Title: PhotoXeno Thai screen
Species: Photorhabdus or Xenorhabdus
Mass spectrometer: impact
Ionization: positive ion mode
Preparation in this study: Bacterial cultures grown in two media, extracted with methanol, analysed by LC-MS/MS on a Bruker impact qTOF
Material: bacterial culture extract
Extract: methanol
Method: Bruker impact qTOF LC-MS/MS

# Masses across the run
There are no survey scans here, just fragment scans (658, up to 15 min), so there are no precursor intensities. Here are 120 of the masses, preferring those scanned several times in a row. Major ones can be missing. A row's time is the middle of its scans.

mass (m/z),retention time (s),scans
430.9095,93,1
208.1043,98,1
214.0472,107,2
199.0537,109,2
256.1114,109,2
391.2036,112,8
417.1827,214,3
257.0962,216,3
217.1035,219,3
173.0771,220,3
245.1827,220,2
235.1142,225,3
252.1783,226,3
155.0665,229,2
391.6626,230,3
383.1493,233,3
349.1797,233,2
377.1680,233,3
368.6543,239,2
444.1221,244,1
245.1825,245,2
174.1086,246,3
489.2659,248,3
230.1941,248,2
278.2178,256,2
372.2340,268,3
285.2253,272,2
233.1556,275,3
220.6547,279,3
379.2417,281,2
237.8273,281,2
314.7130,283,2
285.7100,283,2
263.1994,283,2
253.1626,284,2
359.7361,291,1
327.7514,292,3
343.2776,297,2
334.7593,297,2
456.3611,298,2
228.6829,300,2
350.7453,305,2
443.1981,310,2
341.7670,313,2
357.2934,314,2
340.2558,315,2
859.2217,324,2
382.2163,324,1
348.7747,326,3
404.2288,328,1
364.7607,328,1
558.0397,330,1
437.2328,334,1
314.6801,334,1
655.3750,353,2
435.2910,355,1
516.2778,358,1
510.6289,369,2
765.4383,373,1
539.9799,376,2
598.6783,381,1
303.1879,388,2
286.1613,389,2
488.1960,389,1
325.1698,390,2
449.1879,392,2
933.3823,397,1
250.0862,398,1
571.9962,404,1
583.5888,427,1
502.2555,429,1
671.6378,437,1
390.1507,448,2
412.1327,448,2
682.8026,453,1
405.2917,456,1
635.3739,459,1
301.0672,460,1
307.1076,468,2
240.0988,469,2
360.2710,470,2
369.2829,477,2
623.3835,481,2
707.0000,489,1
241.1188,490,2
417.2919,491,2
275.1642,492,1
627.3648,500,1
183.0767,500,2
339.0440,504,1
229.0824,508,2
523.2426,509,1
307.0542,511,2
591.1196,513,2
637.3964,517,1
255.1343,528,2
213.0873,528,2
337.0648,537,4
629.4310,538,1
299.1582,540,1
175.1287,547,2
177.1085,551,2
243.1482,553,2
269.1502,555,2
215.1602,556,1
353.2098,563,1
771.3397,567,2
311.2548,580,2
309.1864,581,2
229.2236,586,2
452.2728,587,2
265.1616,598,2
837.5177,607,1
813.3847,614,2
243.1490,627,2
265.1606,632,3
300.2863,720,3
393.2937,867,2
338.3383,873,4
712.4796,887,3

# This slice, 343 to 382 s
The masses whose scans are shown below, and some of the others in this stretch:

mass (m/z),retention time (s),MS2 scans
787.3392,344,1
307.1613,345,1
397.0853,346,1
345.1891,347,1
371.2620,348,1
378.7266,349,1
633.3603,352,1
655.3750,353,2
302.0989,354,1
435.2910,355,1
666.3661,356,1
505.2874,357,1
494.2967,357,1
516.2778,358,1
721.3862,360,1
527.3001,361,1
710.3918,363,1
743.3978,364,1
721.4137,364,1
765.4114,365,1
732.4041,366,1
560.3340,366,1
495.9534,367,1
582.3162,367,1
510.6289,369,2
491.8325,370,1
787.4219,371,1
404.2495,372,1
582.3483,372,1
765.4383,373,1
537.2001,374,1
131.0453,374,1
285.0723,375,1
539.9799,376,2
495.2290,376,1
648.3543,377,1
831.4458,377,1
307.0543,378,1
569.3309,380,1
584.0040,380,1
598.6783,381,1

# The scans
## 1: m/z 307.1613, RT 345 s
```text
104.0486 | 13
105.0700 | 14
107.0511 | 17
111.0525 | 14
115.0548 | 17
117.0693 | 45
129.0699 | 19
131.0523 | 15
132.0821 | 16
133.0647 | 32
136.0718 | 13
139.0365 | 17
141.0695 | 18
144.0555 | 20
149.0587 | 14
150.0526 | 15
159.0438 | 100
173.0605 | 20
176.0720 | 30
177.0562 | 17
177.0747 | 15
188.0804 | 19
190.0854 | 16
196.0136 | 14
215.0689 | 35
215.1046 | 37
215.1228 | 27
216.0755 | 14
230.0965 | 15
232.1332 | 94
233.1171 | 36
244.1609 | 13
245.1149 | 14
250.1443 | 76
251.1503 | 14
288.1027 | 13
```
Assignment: Ranked ion formulas (unconfirmed): C16H23N2O4+, score 0.14. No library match.

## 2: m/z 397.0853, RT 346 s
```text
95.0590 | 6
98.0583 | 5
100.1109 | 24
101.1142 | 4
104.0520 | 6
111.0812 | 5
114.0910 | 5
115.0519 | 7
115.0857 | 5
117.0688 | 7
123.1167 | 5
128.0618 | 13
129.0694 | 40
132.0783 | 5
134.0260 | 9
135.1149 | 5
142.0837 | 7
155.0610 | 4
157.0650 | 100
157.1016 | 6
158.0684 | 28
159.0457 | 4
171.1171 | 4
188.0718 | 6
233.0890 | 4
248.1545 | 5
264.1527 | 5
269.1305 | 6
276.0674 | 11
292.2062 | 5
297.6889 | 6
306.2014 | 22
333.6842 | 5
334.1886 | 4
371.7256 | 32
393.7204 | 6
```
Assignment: Fragments with one fitting formula: 115.0857 C5H11N2O+, 100.1109 C6H14N+. No confident formula. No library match.

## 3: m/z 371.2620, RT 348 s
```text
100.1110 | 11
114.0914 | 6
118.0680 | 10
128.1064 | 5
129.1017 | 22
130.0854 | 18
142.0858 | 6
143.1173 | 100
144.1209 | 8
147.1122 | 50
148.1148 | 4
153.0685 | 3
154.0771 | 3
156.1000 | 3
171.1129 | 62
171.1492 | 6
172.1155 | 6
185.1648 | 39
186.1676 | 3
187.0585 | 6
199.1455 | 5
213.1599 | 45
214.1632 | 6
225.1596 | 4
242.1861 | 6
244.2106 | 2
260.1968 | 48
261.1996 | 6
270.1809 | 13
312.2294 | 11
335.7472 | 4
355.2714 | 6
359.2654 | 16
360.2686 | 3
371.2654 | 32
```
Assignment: Fragments with one fitting formula: 100.1110 C6H14N+. Ranked ion formulas (unconfirmed): C18H35N4O4+, score 0.21. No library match.

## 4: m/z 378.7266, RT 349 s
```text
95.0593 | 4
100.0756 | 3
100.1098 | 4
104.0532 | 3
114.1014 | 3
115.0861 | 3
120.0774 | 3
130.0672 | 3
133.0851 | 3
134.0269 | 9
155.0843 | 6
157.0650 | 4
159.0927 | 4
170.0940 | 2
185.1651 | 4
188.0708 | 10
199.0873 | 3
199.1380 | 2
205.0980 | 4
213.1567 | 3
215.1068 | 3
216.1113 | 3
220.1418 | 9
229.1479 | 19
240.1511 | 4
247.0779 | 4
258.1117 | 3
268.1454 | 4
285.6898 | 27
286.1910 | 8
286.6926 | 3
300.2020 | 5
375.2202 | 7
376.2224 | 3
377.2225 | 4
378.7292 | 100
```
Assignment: Fragments with one fitting formula: 115.0861 C5H11N2O+, 100.1098 C6H14N+. No confident formula. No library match.

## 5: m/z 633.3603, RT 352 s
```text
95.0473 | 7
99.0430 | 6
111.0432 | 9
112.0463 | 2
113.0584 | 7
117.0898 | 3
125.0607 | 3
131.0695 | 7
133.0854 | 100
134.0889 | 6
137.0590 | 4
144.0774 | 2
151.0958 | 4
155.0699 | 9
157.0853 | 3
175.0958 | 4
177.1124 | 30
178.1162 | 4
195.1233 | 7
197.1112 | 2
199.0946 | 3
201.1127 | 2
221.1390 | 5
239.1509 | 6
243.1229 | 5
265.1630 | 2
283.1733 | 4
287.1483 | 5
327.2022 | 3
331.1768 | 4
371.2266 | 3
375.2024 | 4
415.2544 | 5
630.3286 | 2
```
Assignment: Ranked ion formulas (unconfirmed): C35H53O10+, score 0.37. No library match.

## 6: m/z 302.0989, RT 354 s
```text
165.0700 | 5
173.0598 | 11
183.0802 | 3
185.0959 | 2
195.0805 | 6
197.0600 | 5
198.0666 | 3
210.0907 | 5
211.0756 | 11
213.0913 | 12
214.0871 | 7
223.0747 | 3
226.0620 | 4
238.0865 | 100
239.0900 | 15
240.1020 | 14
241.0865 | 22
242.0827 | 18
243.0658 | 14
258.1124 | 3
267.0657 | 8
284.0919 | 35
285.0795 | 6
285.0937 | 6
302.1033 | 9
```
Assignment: Likely metal adduct ion.

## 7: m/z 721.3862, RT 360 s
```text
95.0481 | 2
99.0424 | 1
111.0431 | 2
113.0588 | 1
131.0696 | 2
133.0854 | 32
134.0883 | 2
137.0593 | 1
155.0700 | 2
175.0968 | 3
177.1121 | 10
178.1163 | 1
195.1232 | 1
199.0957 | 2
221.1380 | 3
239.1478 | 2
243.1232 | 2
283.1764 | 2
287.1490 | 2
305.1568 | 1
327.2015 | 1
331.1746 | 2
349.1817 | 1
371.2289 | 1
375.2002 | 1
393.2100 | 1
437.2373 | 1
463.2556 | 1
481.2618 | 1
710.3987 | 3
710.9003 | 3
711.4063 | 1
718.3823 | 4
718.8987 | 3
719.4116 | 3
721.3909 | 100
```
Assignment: Ranked ion formulas (unconfirmed): C42H57O10+, score 0.11. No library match.

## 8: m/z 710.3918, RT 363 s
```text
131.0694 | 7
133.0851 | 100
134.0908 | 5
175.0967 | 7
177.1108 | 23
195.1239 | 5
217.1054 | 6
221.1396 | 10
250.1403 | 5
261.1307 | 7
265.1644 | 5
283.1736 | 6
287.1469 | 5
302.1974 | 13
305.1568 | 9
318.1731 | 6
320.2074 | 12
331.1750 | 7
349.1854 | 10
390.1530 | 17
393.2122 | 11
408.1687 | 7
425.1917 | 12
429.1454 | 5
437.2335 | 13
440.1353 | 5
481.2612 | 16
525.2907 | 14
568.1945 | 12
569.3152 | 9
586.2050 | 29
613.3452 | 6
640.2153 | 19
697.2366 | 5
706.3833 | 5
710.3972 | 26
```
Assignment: Ranked ion formulas (unconfirmed): C33H60NO15+, score 0.16. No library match.

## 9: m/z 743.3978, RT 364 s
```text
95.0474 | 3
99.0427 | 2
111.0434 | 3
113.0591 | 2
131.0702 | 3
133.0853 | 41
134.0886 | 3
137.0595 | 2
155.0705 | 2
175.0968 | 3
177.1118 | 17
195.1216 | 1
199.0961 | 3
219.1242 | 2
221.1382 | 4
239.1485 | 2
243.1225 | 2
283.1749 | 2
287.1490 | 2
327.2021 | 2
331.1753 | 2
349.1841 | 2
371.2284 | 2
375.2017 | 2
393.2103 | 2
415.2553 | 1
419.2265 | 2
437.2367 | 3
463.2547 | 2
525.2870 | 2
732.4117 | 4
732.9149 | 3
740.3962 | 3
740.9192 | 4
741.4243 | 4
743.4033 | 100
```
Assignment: Ranked ion formulas (unconfirmed): C41H59O12+, score 0.09. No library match.

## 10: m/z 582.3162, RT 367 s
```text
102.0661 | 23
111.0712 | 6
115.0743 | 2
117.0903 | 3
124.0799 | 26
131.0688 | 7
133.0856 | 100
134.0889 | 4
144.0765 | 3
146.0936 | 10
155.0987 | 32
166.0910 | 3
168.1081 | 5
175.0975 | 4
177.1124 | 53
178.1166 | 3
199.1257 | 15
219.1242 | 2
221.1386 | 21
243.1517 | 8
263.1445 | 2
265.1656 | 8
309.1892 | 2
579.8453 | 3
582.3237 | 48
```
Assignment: Best ion formula, uncertain: C24H53ClNO12+.
Peaks: 131.0688 C6H11O3+; 133.0856 C6H13O3+; 177.1124 C8H17O4+; 199.1257 C12H20Cl+; 221.1386 C10H21O5+; 243.1517 C14H24ClO+; 582.3237 precursor
Ranked candidates for C24H49ClO12 [M+NH4]+: OCCOCCOCCOCCOCCOCCOCCOCCOCCOCCOCCOCCCl, p=50%; other, p=50%

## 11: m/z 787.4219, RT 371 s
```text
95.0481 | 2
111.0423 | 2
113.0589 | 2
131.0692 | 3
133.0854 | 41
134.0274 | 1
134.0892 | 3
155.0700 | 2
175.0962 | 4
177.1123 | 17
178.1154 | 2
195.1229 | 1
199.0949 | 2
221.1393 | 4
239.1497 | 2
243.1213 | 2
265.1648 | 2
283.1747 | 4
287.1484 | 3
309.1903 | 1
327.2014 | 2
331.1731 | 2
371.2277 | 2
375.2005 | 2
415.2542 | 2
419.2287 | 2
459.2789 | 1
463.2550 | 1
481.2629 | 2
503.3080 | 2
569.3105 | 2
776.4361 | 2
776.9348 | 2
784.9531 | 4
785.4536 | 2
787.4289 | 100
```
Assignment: Best ion formula, uncertain: C36H67O18+.
Peaks: 95.0481 C6H7O+; 111.0423 C6H7O2+; 113.0589 C6H9O2+; 131.0692 C6H11O3+; 133.0854 C6H13O3+; 155.0700 C8H11O3+; 175.0962 C8H15O4+; 177.1123 C8H17O4+; 199.0949 C10H15O4+; 221.1393 C10H21O5+; 239.1497 C10H23O6+; 243.1213 C12H19O5+; 265.1648 C12H25O6+; 283.1747 C12H27O7+; 287.1484 C14H23O6+; 327.2014 C14H31O8+; 331.1731 C16H27O7+; 375.2005 C18H31O8+; 419.2287 C20H35O9+; 481.2629 C22H41O11+; 787.4289 precursor

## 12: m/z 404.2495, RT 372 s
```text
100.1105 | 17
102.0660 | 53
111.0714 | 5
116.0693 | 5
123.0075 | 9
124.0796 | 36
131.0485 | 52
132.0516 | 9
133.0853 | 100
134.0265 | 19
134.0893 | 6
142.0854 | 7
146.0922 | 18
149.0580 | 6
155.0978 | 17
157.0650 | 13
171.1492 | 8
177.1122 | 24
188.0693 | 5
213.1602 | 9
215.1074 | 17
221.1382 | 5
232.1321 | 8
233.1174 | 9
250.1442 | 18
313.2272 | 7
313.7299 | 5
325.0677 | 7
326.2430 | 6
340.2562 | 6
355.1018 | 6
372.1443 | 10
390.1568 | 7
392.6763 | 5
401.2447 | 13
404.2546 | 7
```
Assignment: Fragments with one fitting formula: 116.0693 C5H10NO2+, 100.1105 C6H14N+. No confident formula. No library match.

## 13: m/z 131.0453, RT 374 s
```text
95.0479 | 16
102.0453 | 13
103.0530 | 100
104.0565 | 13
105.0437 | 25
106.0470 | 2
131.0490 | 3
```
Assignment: Likely formula C9H6O ([M+H]+, ion C9H7O+).
Peaks: 103.0530 C8H7+ (loss of CO)

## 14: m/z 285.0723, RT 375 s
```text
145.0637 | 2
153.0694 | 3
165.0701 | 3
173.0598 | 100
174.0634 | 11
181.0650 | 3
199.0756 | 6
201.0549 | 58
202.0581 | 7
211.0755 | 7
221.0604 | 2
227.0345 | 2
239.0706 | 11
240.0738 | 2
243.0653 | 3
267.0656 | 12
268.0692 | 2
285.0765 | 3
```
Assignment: No confident formula. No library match. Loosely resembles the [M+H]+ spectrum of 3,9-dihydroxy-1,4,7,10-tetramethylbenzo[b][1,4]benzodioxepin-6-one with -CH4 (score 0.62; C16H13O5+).

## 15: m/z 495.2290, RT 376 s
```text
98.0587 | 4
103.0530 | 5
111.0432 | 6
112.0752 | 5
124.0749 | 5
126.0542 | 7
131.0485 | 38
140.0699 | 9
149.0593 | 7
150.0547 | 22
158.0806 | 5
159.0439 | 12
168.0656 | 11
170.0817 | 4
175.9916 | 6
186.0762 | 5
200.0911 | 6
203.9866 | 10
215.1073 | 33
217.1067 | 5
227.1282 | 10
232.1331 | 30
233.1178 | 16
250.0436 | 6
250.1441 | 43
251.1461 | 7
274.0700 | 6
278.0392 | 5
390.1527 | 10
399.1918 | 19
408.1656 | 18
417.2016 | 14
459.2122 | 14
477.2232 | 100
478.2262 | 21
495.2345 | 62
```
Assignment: Best ion formula, uncertain: C24H35N2O9+.
Peaks: 98.0587 C5H8NO+; 103.0530 C8H7+; 111.0432 C6H7O2+; 112.0752 C6H10NO+; 124.0749 C7H10NO+; 126.0542 C6H8NO2+; 131.0485 C9H7O+; 140.0699 C7H10NO2+; 149.0593 C9H9O2+; 150.0547 C8H8NO2+; 158.0806 C7H12NO3+; 159.0439 C10H7O2+; 168.0656 C8H10NO3+; 170.0817 C8H12NO3+; 186.0762 C8H12NO4+; 200.0911 C9H14NO4+; 215.1073 C14H15O2+; 217.1067 C10H17O5+; 227.1282 C12H19O4+; 232.1331 C14H18NO2+; 233.1178 C14H17O3+; 250.1441 C14H20NO3+; 274.0700 C14H12NO5+; 390.1527 C20H24NO7+; 399.1918 C22H27N2O5+; 417.2016 C22H29N2O6+ (loss of C2H6O3); 459.2122 C24H31N2O7+ (loss of 2 H2O); 477.2232 C24H33N2O8+ (loss of H2O); 495.2345 precursor
Ranked candidates for C24H34N2O9 [M+H]+: CC(C)CC(NC(=O)C(O)C(O)C1CC(=O)OC(C)(O)C(C)N1)C1Cc2cccc(O)c2C(=O)O1, p=38%; Bacilosarcin C, CC(C)CC(NC(=O)C(O)C1OC(C)(O)C(C)NC1CC(=O)O)C1Cc2cccc(O)c2C(=O)O1, p=8%; other, p=54%

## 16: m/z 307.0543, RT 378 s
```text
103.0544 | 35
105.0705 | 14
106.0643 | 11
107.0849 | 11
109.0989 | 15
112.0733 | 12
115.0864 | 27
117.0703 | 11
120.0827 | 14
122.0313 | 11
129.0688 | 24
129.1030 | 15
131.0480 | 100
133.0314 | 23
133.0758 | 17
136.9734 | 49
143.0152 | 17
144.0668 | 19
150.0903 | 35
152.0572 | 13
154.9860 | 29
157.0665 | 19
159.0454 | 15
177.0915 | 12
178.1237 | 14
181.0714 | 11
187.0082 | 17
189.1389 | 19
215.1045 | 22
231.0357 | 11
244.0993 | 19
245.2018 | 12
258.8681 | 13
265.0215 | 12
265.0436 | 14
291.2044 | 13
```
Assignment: Neutral losses: C2H2O to 265.0436. Ranked ion formulas (unconfirmed): C14H15N2O2S2+, score 0.34. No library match.

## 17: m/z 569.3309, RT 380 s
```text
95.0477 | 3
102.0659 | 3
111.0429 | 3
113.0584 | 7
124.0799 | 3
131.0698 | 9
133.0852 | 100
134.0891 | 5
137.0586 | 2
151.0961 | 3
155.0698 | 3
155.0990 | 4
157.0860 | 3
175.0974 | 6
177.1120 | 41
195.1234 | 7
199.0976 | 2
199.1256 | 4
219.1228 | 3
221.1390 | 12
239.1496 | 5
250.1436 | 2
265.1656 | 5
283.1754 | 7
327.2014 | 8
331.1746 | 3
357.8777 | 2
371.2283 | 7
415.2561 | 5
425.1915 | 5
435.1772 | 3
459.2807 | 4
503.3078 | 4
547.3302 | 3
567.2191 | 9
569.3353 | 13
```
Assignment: Best ion formula, uncertain: C31H45N4O6+. Another ion of the same compound would help confirm this.
Peaks: 113.0584 C6H9O2+; 131.0698 C6H11O3+; 425.1915 C25H29O6+; 503.3078 C28H43N2O6+ (loss of C3H2N2); 569.3353 precursor

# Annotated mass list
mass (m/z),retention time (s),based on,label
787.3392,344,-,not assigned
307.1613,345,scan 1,not assigned
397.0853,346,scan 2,not assigned
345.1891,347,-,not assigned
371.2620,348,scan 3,not assigned
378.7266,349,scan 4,not assigned
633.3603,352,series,"probably a PEG-type polymer or detergent, in a series with steps of C2H4O"
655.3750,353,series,"probably a PEG-type polymer or detergent, in a series with steps of C2H4O"
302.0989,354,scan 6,probably a metal adduct ion
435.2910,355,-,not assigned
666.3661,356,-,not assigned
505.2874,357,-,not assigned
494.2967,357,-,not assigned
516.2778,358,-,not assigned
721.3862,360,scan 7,not assigned
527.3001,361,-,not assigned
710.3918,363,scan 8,not assigned
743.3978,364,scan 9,not assigned
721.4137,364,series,"probably a PEG-type polymer or detergent, in a series with steps of C2H4O"
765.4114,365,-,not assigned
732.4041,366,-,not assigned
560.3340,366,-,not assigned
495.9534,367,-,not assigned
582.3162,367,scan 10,tentatively C24H53ClNO12+
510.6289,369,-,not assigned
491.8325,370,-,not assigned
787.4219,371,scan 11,tentatively C36H67O18+
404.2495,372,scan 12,not assigned
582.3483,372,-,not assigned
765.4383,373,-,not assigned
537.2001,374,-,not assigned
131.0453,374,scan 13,probably C9H6O [M+H]+
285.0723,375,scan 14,not assigned
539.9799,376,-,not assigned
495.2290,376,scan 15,tentatively C24H35N2O9+
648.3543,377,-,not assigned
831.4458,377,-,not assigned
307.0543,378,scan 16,not assigned
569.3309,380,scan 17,tentatively C31H45N4O6+
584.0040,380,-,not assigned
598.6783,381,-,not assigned